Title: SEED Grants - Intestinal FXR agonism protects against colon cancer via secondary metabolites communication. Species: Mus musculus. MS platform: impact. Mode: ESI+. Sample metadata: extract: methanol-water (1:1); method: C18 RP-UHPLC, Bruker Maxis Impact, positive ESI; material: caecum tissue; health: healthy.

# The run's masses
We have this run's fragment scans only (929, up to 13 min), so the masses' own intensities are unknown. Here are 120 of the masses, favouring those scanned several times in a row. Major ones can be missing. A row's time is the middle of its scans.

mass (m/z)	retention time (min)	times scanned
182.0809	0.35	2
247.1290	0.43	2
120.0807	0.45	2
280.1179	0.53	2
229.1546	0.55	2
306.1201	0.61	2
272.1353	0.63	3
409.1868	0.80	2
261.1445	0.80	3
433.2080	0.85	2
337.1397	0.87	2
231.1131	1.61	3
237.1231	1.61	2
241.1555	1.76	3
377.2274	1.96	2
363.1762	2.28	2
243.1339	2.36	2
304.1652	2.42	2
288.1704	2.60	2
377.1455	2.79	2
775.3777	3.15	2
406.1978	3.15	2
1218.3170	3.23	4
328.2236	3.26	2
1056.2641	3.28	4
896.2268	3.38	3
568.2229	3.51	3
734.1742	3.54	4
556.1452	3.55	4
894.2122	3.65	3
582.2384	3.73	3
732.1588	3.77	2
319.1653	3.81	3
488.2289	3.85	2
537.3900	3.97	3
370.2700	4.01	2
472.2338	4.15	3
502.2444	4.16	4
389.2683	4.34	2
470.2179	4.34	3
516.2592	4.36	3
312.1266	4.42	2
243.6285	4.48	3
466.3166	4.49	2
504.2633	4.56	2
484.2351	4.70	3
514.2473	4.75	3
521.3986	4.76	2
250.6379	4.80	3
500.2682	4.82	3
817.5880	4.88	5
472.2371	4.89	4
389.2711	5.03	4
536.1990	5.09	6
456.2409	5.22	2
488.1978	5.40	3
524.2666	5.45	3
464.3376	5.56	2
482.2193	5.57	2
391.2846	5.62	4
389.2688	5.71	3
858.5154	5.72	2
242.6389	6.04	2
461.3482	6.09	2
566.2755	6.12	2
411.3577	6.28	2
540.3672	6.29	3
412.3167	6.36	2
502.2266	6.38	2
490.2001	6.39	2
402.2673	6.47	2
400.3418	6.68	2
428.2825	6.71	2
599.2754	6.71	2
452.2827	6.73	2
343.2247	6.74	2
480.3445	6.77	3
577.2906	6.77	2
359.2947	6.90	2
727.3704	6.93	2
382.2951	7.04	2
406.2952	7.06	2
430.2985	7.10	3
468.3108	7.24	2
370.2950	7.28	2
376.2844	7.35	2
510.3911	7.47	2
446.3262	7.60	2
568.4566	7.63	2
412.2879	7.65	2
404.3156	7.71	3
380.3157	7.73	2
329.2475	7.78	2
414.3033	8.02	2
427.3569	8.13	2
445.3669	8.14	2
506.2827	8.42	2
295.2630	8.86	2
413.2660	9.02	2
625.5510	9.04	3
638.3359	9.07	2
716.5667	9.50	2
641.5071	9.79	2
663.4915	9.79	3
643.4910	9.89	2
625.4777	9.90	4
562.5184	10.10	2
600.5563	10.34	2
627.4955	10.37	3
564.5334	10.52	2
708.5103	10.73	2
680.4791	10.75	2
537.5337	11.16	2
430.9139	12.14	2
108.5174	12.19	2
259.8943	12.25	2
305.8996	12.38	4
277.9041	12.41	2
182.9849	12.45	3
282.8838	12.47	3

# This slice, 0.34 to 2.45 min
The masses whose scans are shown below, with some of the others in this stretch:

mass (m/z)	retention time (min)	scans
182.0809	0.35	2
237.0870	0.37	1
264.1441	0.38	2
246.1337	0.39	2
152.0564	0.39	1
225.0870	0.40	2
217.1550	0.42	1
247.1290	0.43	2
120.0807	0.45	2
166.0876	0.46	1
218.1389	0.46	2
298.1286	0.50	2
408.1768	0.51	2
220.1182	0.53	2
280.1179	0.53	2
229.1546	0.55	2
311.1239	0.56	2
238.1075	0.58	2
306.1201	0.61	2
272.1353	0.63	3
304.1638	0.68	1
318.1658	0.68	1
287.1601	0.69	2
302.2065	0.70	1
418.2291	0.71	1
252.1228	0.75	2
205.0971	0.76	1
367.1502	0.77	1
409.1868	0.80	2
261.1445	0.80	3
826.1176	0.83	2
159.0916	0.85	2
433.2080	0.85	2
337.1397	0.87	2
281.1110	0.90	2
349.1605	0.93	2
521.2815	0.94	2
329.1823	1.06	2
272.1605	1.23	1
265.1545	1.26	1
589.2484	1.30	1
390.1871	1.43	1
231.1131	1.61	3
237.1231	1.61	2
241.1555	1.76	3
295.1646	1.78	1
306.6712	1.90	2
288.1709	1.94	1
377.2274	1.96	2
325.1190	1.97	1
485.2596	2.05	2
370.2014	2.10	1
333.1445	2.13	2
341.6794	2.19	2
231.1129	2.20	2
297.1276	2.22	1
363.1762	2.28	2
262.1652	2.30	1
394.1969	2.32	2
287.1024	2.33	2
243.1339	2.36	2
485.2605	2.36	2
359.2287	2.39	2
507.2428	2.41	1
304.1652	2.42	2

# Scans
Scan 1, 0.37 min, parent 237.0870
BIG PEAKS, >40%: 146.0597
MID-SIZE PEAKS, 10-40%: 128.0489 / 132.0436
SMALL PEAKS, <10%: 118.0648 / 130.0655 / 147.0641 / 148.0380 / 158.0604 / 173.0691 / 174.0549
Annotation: Likely formula C11H12N2O4 ([M+H]+, ion C11H13N2O4+). Estimated probability 0.97.
Chance of each structure for C11H12N2O4 [M+H]+:
  3-(3-hydroxy-2-oxo-2,3-dihydro-1H-indol-3-yl)-alanine, NC(CC1(O)C(=O)Nc2ccccc21)C(=O)O, p=0.31
  O=C(O)C1CC2c3ccccc3N(O)C2(O)N1, p=0.11
  2-amino-3-(3,4-dihydroxyindol-3-yl)propanoic acid, NC(CC1(O)C=Nc2cccc(O)c21)C(=O)O, p=0.04
  none of these, p=0.54
Fragment ions:
  118.0648 C8H8N+ (C3H5NO4 lost)
  128.0489 C9H6N+ (C2H7NO4 lost)
  130.0655 C9H8N+ (C2H5NO4 lost)
  132.0436 C8H6NO+ (C3H7NO3 lost)
  146.0597 C9H8NO+ (C2H5NO3 lost)

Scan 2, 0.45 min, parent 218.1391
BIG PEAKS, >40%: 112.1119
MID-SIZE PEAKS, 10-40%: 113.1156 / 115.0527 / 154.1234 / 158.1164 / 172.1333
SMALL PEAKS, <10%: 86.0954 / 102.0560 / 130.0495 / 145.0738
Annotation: The ion is C10H20NO4+. Estimated probability 1.00. Class: Carboxylic acids and derivatives.
Fragment ions:
  86.0954 C5H12N+ (C5H8O4 lost)
  112.1119 C7H14N+ (C3H6O4 lost)
  130.0495 C5H8NO3+ (C5H12O lost)
  154.1234 C9H16NO+ (CH2O2 + H2O lost)
  158.1164 C8H16NO2+ (C2H4O2 lost)
  172.1333 C9H18NO2+ (CH2O2 lost)

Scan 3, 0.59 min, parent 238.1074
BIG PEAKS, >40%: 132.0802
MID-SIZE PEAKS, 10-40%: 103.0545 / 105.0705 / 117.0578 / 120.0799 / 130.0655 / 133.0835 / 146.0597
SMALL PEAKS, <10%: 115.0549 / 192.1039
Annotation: Likely formula C12H15NO4 ([M+H]+, ion C12H16NO4+). Estimated probability 0.94. Class: Carboxylic acids and derivatives.
Chance of each structure for C12H15NO4 [M+H]+:
  2-[(2-methoxyacetyl)amino]-3-phenylpropanoic acid, COCC(=O)NC(Cc1ccccc1)C(=O)O, p=0.13
  N-lactoyl-phenylalanine, CC(O)C(=O)NC(Cc1ccccc1)C(=O)O, p=0.06
  none of these, p=0.81
Fragment ions:
  103.0545 C8H7+ (C4H9NO4 lost)
  105.0705 C8H9+ (C4H7NO4 lost)
  115.0549 C9H7+ (C3H9NO4 lost)
  117.0578 C8H7N+•
  120.0799 C8H10N+ (C4H6O4 lost)
  130.0655 C9H8N+ (C3H8O4 lost)
  132.0802 C9H10N+ (C3H6O4 lost)
  146.0597 C9H8NO+ (C3H8O3 lost)

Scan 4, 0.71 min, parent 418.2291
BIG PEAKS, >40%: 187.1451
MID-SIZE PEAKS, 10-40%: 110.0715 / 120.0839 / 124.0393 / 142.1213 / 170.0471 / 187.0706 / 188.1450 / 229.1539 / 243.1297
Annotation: Low-mass fragments fit 124.0393 C6H6NO2+.

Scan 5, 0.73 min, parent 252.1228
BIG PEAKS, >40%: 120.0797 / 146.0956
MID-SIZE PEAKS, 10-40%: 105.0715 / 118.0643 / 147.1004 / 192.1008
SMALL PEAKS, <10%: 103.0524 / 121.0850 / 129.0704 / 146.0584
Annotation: Likely formula C13H17NO4 ([M+H]+, ion C13H18NO4+). This scan alone may not settle the call. Estimated probability 0.83.
Fragment ions:
  118.0643 C8H8N+ (C5H10O4 lost)
  120.0797 C8H10N+ (C5H8O4 lost)
  129.0704 C10H9+ (C3H9NO4 lost)
  146.0956 C10H12N+ (C3H6O4 lost)
  192.1008 C11H14NO2+ (C2H4O2 lost)

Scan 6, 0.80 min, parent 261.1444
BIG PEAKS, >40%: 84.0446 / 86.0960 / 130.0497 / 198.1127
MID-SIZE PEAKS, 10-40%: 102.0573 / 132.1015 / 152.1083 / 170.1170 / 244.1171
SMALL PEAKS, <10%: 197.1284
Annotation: [M+H]+ of C11H20N2O5. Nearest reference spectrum gamma-Glutamylleucine, CC(C)CC(NC(=O)CCC(N)C(=O)O)C(=O)O; the fit is partial, so an isomer is as likely.
Fragment ions:
  84.0446 C4H6NO+ (C7H15NO4 lost)
  86.0960 C5H12N+ (C6H9NO5 lost)
  130.0497 C5H8NO3+ (C6H13NO2 lost)
  132.1015 C6H14NO2+ (C5H7NO3 lost)
  170.1170 C9H16NO2+ (C2H5NO3 lost)
  197.1284 C10H17N2O2+ (CH2O2 + H2O lost)
  198.1127 C10H16NO3+ (CH5NO2 lost)

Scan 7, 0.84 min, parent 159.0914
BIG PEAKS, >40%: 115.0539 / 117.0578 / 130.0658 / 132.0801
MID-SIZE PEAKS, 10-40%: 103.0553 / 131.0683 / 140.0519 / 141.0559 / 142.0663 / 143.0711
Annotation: Likely formula C10H10N2 ([M+H]+, ion C10H11N2+). Estimated probability 0.94. Class: Indoles and derivatives.
Chance of each structure for C10H10N2 [M+H]+:
  1,2,3,4-tetrahydropyrrolo[2,3-b]indole, c1ccc2c3c([nH]c2c1)NCC3, p=0.39
  3-(aziridin-2-yl)-1H-indole, c1ccc2c(C3CN3)c[nH]c2c1, p=0.10
  2-(1H-indol-3-yl)ethanimine, N=CCc1c[nH]c2ccccc12, p=0.06
  none of these, p=0.45
Fragment ions:
  115.0539 C9H7+ (CH4N2 lost)
  117.0578 C8H7N+•
  130.0658 C9H8N+ (CH3N lost)
  132.0801 C9H10N+ (HCN lost)

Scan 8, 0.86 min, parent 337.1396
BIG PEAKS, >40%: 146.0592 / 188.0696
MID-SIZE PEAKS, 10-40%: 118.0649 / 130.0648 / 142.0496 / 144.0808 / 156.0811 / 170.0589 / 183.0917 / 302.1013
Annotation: Likely formula C16H20N2O6 ([M+H]+, ion C16H21N2O6+). Estimated probability 0.98.
Chance of each structure for C16H20N2O6 [M+H]+:
  NC(Cc1cn(C2OCC(O)C(O)C2O)c2ccccc12)C(=O)O, p=0.11
  NC(Cc1cn(C2OC(CO)C(O)C2O)c2ccccc12)C(=O)O (in silico), p=0.09
  O=C(O)C1Cc2c([nH]c3ccccc23)C(C(O)C(O)C(O)CO)N1, p=0.08
  NC(Cc1c(C2OCC(O)C(O)C2O)[nH]c2ccccc12)C(=O)O, p=0.07
  none of these, p=0.65
Fragment ions:
  118.0649 C8H8N+
  130.0648 C9H8N+
  142.0496 C6H8NO3+ (C10H13NO3 lost)
  144.0808 C10H10N+ (C6H11NO6 lost)
  146.0592 C9H8NO+ (C7H13NO5 lost)
  156.0811 C11H10N+ (C5H11NO6 lost)
  170.0589 C11H8NO+ (C5H13NO5 lost)
  183.0917 C12H11N2+ (C4H10O6 lost)
  188.0696 C11H10NO2+ (C5H11NO4 lost)
  302.1013 C16H16NO5+ (H2O + NH3 lost)

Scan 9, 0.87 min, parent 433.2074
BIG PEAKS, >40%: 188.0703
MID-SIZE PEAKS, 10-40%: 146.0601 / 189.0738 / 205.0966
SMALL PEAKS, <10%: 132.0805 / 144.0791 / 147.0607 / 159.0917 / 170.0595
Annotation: Likely formula C21H28N4O6 ([M+H]+, ion C21H29N4O6+). Estimated probability 0.98.
Fragment ions:
  146.0601 C9H8NO+
  159.0917 C10H11N2+
  170.0595 C11H8NO+
  188.0703 C11H10NO2+
  205.0966 C11H13N2O2+

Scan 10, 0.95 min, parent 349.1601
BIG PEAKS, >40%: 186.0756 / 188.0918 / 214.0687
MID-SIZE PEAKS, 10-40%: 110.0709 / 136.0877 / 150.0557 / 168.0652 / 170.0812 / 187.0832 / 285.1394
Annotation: Best ion formula, uncertain: C14H25N2O8+. Estimated probability 0.56. Class: Carboxylic acids and derivatives.
Fragment ions:
  136.0877 C9H12O+•
  150.0557 C8H8NO2+
  168.0652 C8H10NO3+ (C6H15NO5 lost)
  170.0812 C8H12NO3+ (C6H13NO5 lost)
  186.0756 C8H12NO4+ (C6H13NO4 lost)
  188.0918 C8H14NO4+ (C6H11NO4 lost)

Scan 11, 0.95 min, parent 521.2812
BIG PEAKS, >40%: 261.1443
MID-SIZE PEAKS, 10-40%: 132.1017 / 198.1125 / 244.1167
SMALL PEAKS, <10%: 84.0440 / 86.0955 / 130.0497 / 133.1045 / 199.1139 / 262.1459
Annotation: The ion is C22H41N4O10+. Estimated probability 0.99.
Fragment ions:
  86.0955 C5H12N+
  130.0497 C5H8NO3+
  132.1017 C6H14NO2+
  198.1125 C10H16NO3+
  261.1443 C11H21N2O5+

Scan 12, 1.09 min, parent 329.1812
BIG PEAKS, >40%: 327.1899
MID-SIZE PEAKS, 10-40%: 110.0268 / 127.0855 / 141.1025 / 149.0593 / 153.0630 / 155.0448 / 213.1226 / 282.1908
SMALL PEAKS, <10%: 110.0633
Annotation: Low-mass fragments fit 155.0448 C6H7N2O3+, 141.1025 C7H13N2O+.

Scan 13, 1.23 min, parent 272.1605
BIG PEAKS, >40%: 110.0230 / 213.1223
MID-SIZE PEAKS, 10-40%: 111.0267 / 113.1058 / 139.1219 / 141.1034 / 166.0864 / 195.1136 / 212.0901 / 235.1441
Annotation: Best ion formula, uncertain: C12H22N3O4+. Estimated probability 0.52.
Fragment ions:
  110.0230 C5H4NO2+ (C7H18N2O2 lost)
  139.1219 C8H15N2+ (C4H7NO4 lost)
  166.0864 C9H12NO2+ (C3H10N2O2 lost)
  195.1136 C10H15N2O2+ (C2H7NO2 lost)
  213.1223 C10H17N2O3+ (C2H5NO lost)

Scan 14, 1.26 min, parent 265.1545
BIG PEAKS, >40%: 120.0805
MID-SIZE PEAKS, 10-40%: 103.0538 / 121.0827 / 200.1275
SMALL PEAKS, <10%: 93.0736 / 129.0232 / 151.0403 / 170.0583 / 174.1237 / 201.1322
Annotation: Likely formula C14H20N2O3 ([M+H]+, ion C14H21N2O3+). Estimated probability 0.90. Class: Carboxylic acids and derivatives.
Chance of each structure for C14H20N2O3 [M+H]+:
  2-(butylcarbamoylamino)-3-phenylpropanoic acid, CCCCNC(=O)NC(Cc1ccccc1)C(=O)O, p=0.23
  2-(butan-2-ylcarbamoylamino)-3-phenylpropanoic acid, CCC(C)NC(=O)NC(Cc1ccccc1)C(=O)O, p=0.05
  Phenylalanylvaline, CC(C)C(NC(=O)C(N)Cc1ccccc1)C(=O)O, p=0.04
  none of these, p=0.68
Fragment ions:
  103.0538 C8H7+ (C6H14N2O3 lost)
  120.0805 C8H10N+ (C6H11NO3 lost)
  200.1275 C10H18NO3+ (C4H3N lost)

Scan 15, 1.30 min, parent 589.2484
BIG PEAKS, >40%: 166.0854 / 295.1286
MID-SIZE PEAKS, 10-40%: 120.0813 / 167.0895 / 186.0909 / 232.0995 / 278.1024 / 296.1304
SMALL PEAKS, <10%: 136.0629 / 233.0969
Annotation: The ion is C28H37N4O10+. Estimated probability 1.00. Class: Carboxylic acids and derivatives.
Fragment ions:
  120.0813 C8H10N+
  166.0854 C9H12NO2+
  186.0909 C12H12NO+
  232.0995 C16H12N2+•
  278.1024 C14H16NO5+
  295.1286 C14H19N2O5+

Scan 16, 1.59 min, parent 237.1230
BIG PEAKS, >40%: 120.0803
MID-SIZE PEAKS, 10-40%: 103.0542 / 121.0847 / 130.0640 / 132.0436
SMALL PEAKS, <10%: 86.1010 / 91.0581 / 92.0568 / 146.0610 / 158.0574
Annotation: Likely formula C12H16N2O3 ([M+H]+, ion C12H17N2O3+). Estimated probability 0.91. Class: Carboxylic acids and derivatives.
Chance of each structure for C12H16N2O3 [M+H]+:
  beta-Ala-Phe, NCCC(=O)NC(Cc1ccccc1)C(=O)O, p=0.13
  2-(ethylcarbamoylamino)-3-phenylpropanoic acid, CCNC(=O)NC(Cc1ccccc1)C(=O)O, p=0.03
  none of these, p=0.84
Fragment ions:
  103.0542 C8H7+ (C4H10N2O3 lost)
  120.0803 C8H10N+ (C4H7NO3 lost)
  130.0640 C9H8N+ (C3H9NO3 lost)
  132.0436 C8H6NO+ (C4H11NO2 lost)

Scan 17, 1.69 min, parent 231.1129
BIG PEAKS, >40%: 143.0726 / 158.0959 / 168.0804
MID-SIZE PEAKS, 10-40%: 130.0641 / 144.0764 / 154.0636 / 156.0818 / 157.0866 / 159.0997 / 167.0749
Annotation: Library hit: Tetrahydroharman-3-carboxylic acid; C13H14N2O2; [M+H]+; CC1NC(C(=O)O)Cc2c1[nH]c1ccccc21.
Fragment ions:
  130.0641 C9H8N+ indolylmethyl (quinolinium)
  143.0726 C10H9N+•
  158.0959 C11H12N+ (C2H3NO2 lost)
  168.0804 C12H10N+ (CH5NO2 lost)

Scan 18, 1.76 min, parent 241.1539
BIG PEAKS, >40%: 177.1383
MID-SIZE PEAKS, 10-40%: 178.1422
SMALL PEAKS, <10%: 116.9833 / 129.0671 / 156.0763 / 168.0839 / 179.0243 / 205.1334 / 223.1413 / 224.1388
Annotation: Candidate ion formulas, none certain: C12H21N2O3+ 0.24. Mass differences fit CH2O2 + H2O to 177.1383.

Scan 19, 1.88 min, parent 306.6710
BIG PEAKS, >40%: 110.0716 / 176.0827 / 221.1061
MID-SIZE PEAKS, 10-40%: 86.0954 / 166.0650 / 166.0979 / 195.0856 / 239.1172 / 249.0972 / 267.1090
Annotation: Unassigned.

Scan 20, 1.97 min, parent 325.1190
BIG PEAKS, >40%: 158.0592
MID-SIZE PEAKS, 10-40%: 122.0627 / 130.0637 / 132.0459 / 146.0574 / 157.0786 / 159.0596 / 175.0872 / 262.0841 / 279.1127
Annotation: Mass differences fit CH2O2 to 279.1127.

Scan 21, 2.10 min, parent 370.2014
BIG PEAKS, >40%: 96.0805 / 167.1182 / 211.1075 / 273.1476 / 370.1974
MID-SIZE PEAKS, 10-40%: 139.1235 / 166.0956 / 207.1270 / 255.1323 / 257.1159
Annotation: Low-mass fragments fit 167.1182 C9H15N2O+, 96.0805 C6H10N+.

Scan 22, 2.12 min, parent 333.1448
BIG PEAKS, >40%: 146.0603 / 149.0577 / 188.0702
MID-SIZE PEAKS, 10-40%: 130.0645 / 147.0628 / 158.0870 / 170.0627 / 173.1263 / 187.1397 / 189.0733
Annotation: Best ion formula, uncertain: C17H21N2O5+. Estimated probability 0.68. Class: Carboxylic acids and derivatives.
Chance of each structure for C17H20N2O5 [M+H]+:
  CC(CCC(=O)NC(Cc1c[nH]c2ccccc12)C(=O)O)C(=O)O, p=0.15
  Boc-Trp(For)-OH, CC(C)(C)OC(=O)NC(Cc1cn(C=O)c2ccccc12)C(=O)O, p=0.04
  CCOC(=O)CCC(=O)NC(Cc1c[nH]c2ccccc12)C(=O)O, p=0.03
  none of these, p=0.78
Fragment ions:
  130.0645 C9H8N+
  146.0603 C9H8NO+ (C8H13NO4 lost)
  188.0702 C11H10NO2+ (C6H11NO3 lost)

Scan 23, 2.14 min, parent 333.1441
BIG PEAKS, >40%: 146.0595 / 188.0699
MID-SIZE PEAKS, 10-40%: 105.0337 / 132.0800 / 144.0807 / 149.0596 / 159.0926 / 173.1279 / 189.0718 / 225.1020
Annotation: Likely formula C17H20N2O5 ([M+H]+, ion C17H21N2O5+). Estimated probability 0.95. Class: Carboxylic acids and derivatives.
Chance of each structure for C17H20N2O5 [M+H]+:
  O=C(O)CCCCC(=O)NC(Cc1c[nH]c2ccccc12)C(=O)O (in silico), p=0.14
  CC(CCC(=O)NC(Cc1c[nH]c2ccccc12)C(=O)O)C(=O)O, p=0.10
  CC(CCC(=O)O)C(=O)NC(Cc1c[nH]c2ccccc12)C(=O)O, p=0.09
  CCOC(=O)CCC(=O)NC(Cc1c[nH]c2ccccc12)C(=O)O, p=0.06
  none of these, p=0.61
Fragment ions:
  105.0337 C7H5O+
  132.0800 C9H10N+
  144.0807 C10H10N+ (C7H11NO5 lost)
  146.0595 C9H8NO+ (C8H13NO4 lost)
  149.0596 C9H9O2+ (C8H12N2O3 lost)
  188.0699 C11H10NO2+ (C6H11NO3 lost)
  225.1020 C14H13N2O+ (C3H8O4 lost)

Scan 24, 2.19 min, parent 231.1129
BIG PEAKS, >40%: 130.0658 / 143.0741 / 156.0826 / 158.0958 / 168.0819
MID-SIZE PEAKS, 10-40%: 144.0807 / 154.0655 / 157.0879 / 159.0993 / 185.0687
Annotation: The ion is C13H15N2O2+. This scan alone may not settle the call.

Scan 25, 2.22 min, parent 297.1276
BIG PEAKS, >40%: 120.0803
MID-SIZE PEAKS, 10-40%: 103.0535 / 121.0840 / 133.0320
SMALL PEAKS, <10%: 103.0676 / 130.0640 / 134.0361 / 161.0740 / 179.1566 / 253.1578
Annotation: [M+H]+ of C14H20N2O3S; probably H-Phe-Met-OH, CSCCC(NC(=O)C(N)Cc1ccccc1)C(=O)O or a near isomer. Estimated probability 0.70. Class: Carboxylic acids and derivatives. This scan alone may not settle the call.
Fragment ions:
  103.0535 C8H7+ (C6H14N2O3S lost)
  120.0803 C8H10N+ (C6H11NO3S lost)
  133.0320 C5H9O2S+ (C9H12N2O lost)
  161.0740 C6H13N2OS+ (C8H8O2 lost)

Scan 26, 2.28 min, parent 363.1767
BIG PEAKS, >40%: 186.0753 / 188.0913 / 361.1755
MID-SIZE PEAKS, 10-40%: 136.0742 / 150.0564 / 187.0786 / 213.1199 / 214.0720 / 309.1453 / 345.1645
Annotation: Mass differences fit 3 H2O to 309.1453.

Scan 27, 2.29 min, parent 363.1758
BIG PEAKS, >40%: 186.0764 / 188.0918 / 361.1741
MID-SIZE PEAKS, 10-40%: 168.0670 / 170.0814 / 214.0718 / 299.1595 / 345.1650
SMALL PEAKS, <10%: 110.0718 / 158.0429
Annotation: Best ion formula, uncertain: C15H27N2O8+. Estimated probability 0.57.
Fragment ions:
  168.0670 C11H8N2+•
  170.0814 C8H12NO3+ (C7H15NO5 lost)
  186.0764 C8H12NO4+ (C7H15NO4 lost)
  188.0918 C8H14NO4+ (C7H13NO4 lost)
  299.1595 C14H23N2O5+ (CH2O2 + H2O lost)
  345.1650 C15H25N2O7+ (H2O lost)

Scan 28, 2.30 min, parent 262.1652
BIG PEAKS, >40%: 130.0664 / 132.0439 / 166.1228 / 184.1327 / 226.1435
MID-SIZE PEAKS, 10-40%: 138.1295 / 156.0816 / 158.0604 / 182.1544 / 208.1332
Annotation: Best ion formula, uncertain: C12H24NO5+. Estimated probability 0.77.
Fragment ions:
  132.0439 C8H6NO+
  166.1228 C10H16NO+
  182.1544 C11H20NO+ (CH4O4 lost)
  184.1327 C10H18NO2+ (C2H6O3 lost)
  208.1332 C12H18NO2+ (3 H2O lost)
  226.1435 C12H20NO3+ (2 H2O lost)

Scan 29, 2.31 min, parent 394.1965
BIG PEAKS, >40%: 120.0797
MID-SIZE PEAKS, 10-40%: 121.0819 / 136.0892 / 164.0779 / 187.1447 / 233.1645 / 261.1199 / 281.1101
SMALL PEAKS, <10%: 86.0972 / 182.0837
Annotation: Best ion formula, uncertain: C19H28N3O6+. Estimated probability 0.54.
Chance of each structure for C19H27N3O6 [M+H]+:
  Leu-Phe-Asp, CC(C)CC(N)C(=O)NC(Cc1ccccc1)C(=O)NC(CC(=O)O)C(=O)O, p=0.21
  Phe-Leu-Asp, CC(C)CC(NC(=O)C(N)Cc1ccccc1)C(=O)NC(CC(=O)O)C(=O)O, p=0.04
  Phe-Ile-Asp, CCC(C)C(NC(=O)C(N)Cc1ccccc1)C(=O)NC(CC(=O)O)C(=O)O, p=0.04
  none of these, p=0.71
Fragment ions:
  86.0972 C5H12N+
  120.0797 C8H10N+
  187.1447 C9H19N2O2+
  233.1645 C14H21N2O+ (C5H7NO5 lost)

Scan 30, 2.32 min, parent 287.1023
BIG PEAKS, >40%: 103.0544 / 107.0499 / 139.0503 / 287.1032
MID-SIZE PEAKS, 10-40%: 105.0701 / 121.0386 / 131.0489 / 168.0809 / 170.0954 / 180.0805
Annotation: Likely formula C15H14N2O4 ([M+H]+, ion C15H15N2O4+). Estimated probability 0.76.
Fragment ions:
  103.0544 C8H7+ (C7H8N2O4 lost)
  105.0701 C8H9+ (C7H6N2O4 lost)
  107.0499 C7H7O+ (C8H8N2O3 lost)
  121.0386 C6H5N2O+ (C9H10O3 lost)
  131.0489 C9H7O+ (C6H8N2O3 lost)
  139.0503 C6H7N2O2+ (C9H8O2 lost)
  168.0809 C12H10N+ (C3H5NO4 lost)
  170.0954 C12H12N+ (C3H3NO4 lost)
  180.0805 C13H10N+ (C2H5NO4 lost)
  287.1032 C15H15N2O4+ (precursor)

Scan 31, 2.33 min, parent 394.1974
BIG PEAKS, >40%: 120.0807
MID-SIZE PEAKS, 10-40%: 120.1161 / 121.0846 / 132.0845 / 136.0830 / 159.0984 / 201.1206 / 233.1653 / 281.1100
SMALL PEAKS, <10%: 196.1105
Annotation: Best ion formula, uncertain: C19H28N3O6+. Estimated probability 0.54.
Chance of each structure for C19H27N3O6 [M+H]+:
  Leu-Phe-Asp, CC(C)CC(N)C(=O)NC(Cc1ccccc1)C(=O)NC(CC(=O)O)C(=O)O, p=0.21
  Ile-Phe-Asp, CCC(C)C(N)C(=O)NC(Cc1ccccc1)C(=O)NC(CC(=O)O)C(=O)O, p=0.03
  none of these, p=0.76
Fragment ions:
  120.0807 C8H10N+
  233.1653 C14H21N2O+ (C5H7NO5 lost)

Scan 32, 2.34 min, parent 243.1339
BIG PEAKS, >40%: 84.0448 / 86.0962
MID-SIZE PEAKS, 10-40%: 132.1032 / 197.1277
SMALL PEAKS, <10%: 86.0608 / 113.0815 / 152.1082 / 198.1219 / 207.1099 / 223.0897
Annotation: The ion is C11H19N2O4+. Estimated probability 0.98. Class: Carboxylic acids and derivatives. This scan alone may not settle the call.
Fragment ions:
  84.0448 C4H6NO+ (C7H13NO3 lost)
  86.0962 C5H12N+ (C6H7NO4 lost)
  197.1277 C10H17N2O2+ (CH2O2 lost)

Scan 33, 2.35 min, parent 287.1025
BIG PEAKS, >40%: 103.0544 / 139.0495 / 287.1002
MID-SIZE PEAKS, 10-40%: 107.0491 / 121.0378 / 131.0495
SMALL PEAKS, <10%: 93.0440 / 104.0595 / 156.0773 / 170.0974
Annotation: Likely formula C15H14N2O4 ([M+H]+, ion C15H15N2O4+). Estimated probability 0.76.
Fragment ions:
  93.0440 C5H5N2+ (C10H10O4 lost)
  103.0544 C8H7+ (C7H8N2O4 lost)
  107.0491 C7H7O+ (C8H8N2O3 lost)
  131.0495 C9H7O+ (C6H8N2O3 lost)
  139.0495 C6H7N2O2+ (C9H8O2 lost)
  287.1002 C15H15N2O4+ (precursor)

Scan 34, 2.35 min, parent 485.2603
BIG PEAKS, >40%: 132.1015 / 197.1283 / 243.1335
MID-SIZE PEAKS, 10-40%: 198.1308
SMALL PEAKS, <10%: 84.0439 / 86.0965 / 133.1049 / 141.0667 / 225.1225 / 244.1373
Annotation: Best ion formula, uncertain: C22H37N4O8+. Estimated probability 0.90. Class: Carboxylic acids and derivatives.
Fragment ions:
  86.0965 C5H12N+
  132.1015 C6H14NO2+
  197.1283 C10H17N2O2+
  225.1225 C11H17N2O3+
  243.1335 C11H19N2O4+

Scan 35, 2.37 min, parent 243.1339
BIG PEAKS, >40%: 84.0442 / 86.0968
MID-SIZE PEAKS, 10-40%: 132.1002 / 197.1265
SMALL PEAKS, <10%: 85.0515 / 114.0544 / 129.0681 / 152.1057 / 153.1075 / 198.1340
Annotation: The ion is C11H19N2O4+. Estimated probability 0.98. Class: Carboxylic acids and derivatives. This scan alone may not settle the call.
Fragment ions:
  84.0442 C4H6NO+ (C7H13NO3 lost)
  86.0968 C5H12N+ (C6H7NO4 lost)
  114.0544 C5H8NO2+ (C6H11NO2 lost)

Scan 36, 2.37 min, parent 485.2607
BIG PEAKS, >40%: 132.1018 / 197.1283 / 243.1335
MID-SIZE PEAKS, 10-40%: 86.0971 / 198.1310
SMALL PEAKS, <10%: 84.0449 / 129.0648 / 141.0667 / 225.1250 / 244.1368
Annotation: Best ion formula, uncertain: C22H37N4O8+. Estimated probability 0.90.
Fragment ions:
  84.0449 C4H6NO+
  86.0971 C5H12N+
  132.1018 C6H14NO2+
  197.1283 C10H17N2O2+
  243.1335 C11H19N2O4+

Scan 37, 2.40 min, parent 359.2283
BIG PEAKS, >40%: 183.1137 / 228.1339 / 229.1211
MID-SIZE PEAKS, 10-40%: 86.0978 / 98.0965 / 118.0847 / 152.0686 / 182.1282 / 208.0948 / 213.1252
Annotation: Likely formula C16H30N4O5 ([M+H]+, ion C16H31N4O5+). This scan alone may not settle the call. Estimated probability 0.93.
Chance of each structure for C16H30N4O5 [M+H]+:
  Ile-Gln-Val, CCC(C)C(N)C(=O)NC(CCC(N)=O)C(=O)NC(C(=O)O)C(C)C, p=0.17
  Leu-Gln-Val, CC(C)CC(N)C(=O)NC(CCC(N)=O)C(=O)NC(C(=O)O)C(C)C, p=0.08
  none of these, p=0.75
Fragment ions:
  98.0965 C6H12N+
  182.1282 C9H16N3O+ (C7H15NO4 lost)
  213.1252 C13H15N3+•
  228.1339 C10H18N3O3+ (C6H13NO2 lost)

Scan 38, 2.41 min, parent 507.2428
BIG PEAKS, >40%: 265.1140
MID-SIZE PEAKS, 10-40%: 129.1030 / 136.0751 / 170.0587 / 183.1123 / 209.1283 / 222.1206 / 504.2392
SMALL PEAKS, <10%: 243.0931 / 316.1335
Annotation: Best ion formula, uncertain: C22H36N4NaO8+. This ion alone may not settle the call. Estimated probability 0.79.
Fragment ions:
  129.1030 C6H13N2O+
  136.0751 C8H10NO+
  170.0587 C9H6N4+•
  183.1123 C9H15N2O2+
  209.1283 C11H17N2O2+
  222.1206 C9H17N3NaO2+
  243.0931 C5H15N4O7+
  265.1140 C8H17N4O6+

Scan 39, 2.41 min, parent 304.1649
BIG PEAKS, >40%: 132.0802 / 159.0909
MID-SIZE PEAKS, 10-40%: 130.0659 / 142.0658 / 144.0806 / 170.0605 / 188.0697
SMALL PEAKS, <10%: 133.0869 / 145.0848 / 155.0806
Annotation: Likely formula C16H21N3O3 ([M+H]+, ion C16H22N3O3+). Estimated probability 0.97. Class: Carboxylic acids and derivatives.
Chance of each structure for C16H21N3O3 [M+H]+:
  tryptophylvaline, CC(C)C(NC(=O)C(N)Cc1c[nH]c2ccccc12)C(=O)O, p=0.62
  none of these, p=0.38
Fragment ions:
  130.0659 C9H8N+ (C7H14N2O3 lost)
  132.0802 C9H10N+ (C7H12N2O3 lost)
  142.0658 C10H8N+ (C6H14N2O3 lost)
  144.0806 C10H10N+ (C6H12N2O3 lost)
  155.0806 C7H11N2O2+ (C9H11NO lost)
  159.0909 C10H11N2+ (C6H11NO3 lost)
  170.0605 C11H8NO+ (C5H14N2O2 lost)
  188.0697 C11H10NO2+ (C5H12N2O lost)

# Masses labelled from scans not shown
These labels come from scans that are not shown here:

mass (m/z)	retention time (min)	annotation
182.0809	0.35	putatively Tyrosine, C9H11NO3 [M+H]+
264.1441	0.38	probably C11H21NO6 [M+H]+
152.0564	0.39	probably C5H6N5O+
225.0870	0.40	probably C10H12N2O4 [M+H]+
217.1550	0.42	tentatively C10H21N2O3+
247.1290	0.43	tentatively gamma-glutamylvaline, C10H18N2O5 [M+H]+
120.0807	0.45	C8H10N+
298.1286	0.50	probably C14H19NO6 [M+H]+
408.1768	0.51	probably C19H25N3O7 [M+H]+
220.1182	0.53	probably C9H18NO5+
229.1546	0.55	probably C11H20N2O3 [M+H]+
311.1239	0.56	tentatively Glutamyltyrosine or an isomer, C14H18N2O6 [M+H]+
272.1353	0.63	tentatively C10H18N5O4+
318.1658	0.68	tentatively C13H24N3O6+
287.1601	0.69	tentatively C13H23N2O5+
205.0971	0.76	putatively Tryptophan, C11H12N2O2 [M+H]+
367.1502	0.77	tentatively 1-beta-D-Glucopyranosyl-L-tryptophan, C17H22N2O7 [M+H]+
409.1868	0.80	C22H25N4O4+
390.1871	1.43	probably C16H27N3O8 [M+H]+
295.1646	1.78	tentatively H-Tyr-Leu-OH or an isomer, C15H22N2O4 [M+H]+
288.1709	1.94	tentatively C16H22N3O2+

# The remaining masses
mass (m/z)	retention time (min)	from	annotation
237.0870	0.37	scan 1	probably C11H12N2O4 [M+H]+
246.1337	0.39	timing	probably [M+H-H2O]+ of the molecule that gives 264.1441 (C11H21NO6)
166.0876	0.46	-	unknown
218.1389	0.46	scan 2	C10H20NO4+
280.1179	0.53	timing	probably [M+H-H2O]+ of the molecule that gives 298.1286 (C14H19NO6)
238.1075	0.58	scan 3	probably C12H15NO4 [M+H]+
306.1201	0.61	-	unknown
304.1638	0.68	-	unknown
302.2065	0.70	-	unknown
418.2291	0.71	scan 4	unknown
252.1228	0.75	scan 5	probably C13H17NO4 [M+H]+
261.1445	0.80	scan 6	tentatively gamma-Glutamylleucine or an isomer, C11H20N2O5 [M+H]+
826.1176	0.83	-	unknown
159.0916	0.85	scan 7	probably C10H10N2 [M+H]+
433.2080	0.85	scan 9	probably C21H28N4O6 [M+H]+
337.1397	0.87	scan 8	probably C16H20N2O6 [M+H]+
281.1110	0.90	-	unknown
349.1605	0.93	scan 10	tentatively C14H25N2O8+
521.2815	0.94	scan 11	C22H41N4O10+
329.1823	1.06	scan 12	unknown
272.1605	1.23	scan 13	tentatively C12H22N3O4+
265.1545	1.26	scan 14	probably C14H20N2O3 [M+H]+
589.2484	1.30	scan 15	C28H37N4O10+
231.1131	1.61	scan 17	putatively Tetrahydroharman-3-carboxylic acid, C13H14N2O2 [M+H]+
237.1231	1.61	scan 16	probably C12H16N2O3 [M+H]+
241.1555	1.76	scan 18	unknown
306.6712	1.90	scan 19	unknown
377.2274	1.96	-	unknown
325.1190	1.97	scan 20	unknown
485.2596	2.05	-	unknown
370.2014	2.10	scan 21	unknown
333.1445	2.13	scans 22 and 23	probably C17H20N2O5 [M+H]+
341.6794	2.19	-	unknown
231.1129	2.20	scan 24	probably C13H15N2O2+
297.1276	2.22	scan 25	likely H-Phe-Met-OH or an isomer, C14H20N2O3S [M+H]+
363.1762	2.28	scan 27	tentatively C15H27N2O8+
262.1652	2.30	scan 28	tentatively C12H24NO5+
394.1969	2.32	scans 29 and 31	tentatively C19H28N3O6+
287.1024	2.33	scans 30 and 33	probably C15H14N2O4 [M+H]+
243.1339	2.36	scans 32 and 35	probably C11H19N2O4+
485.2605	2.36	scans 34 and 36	tentatively C22H37N4O8+
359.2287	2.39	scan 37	probably C16H30N4O5 [M+H]+
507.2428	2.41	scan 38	tentatively C22H36N4NaO8+
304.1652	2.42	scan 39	probably C16H21N3O3 [M+H]+

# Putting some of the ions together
- At 0.38 min, 2 masses probably come from one molecule, C11H21NO6: 264.1441 [M+H]+ and 246.1337 [M+H-H2O]+.
- At 0.50 min, 2 masses probably come from one molecule, C14H19NO6: 298.1286 [M+H]+ and 280.1179 [M+H-H2O]+.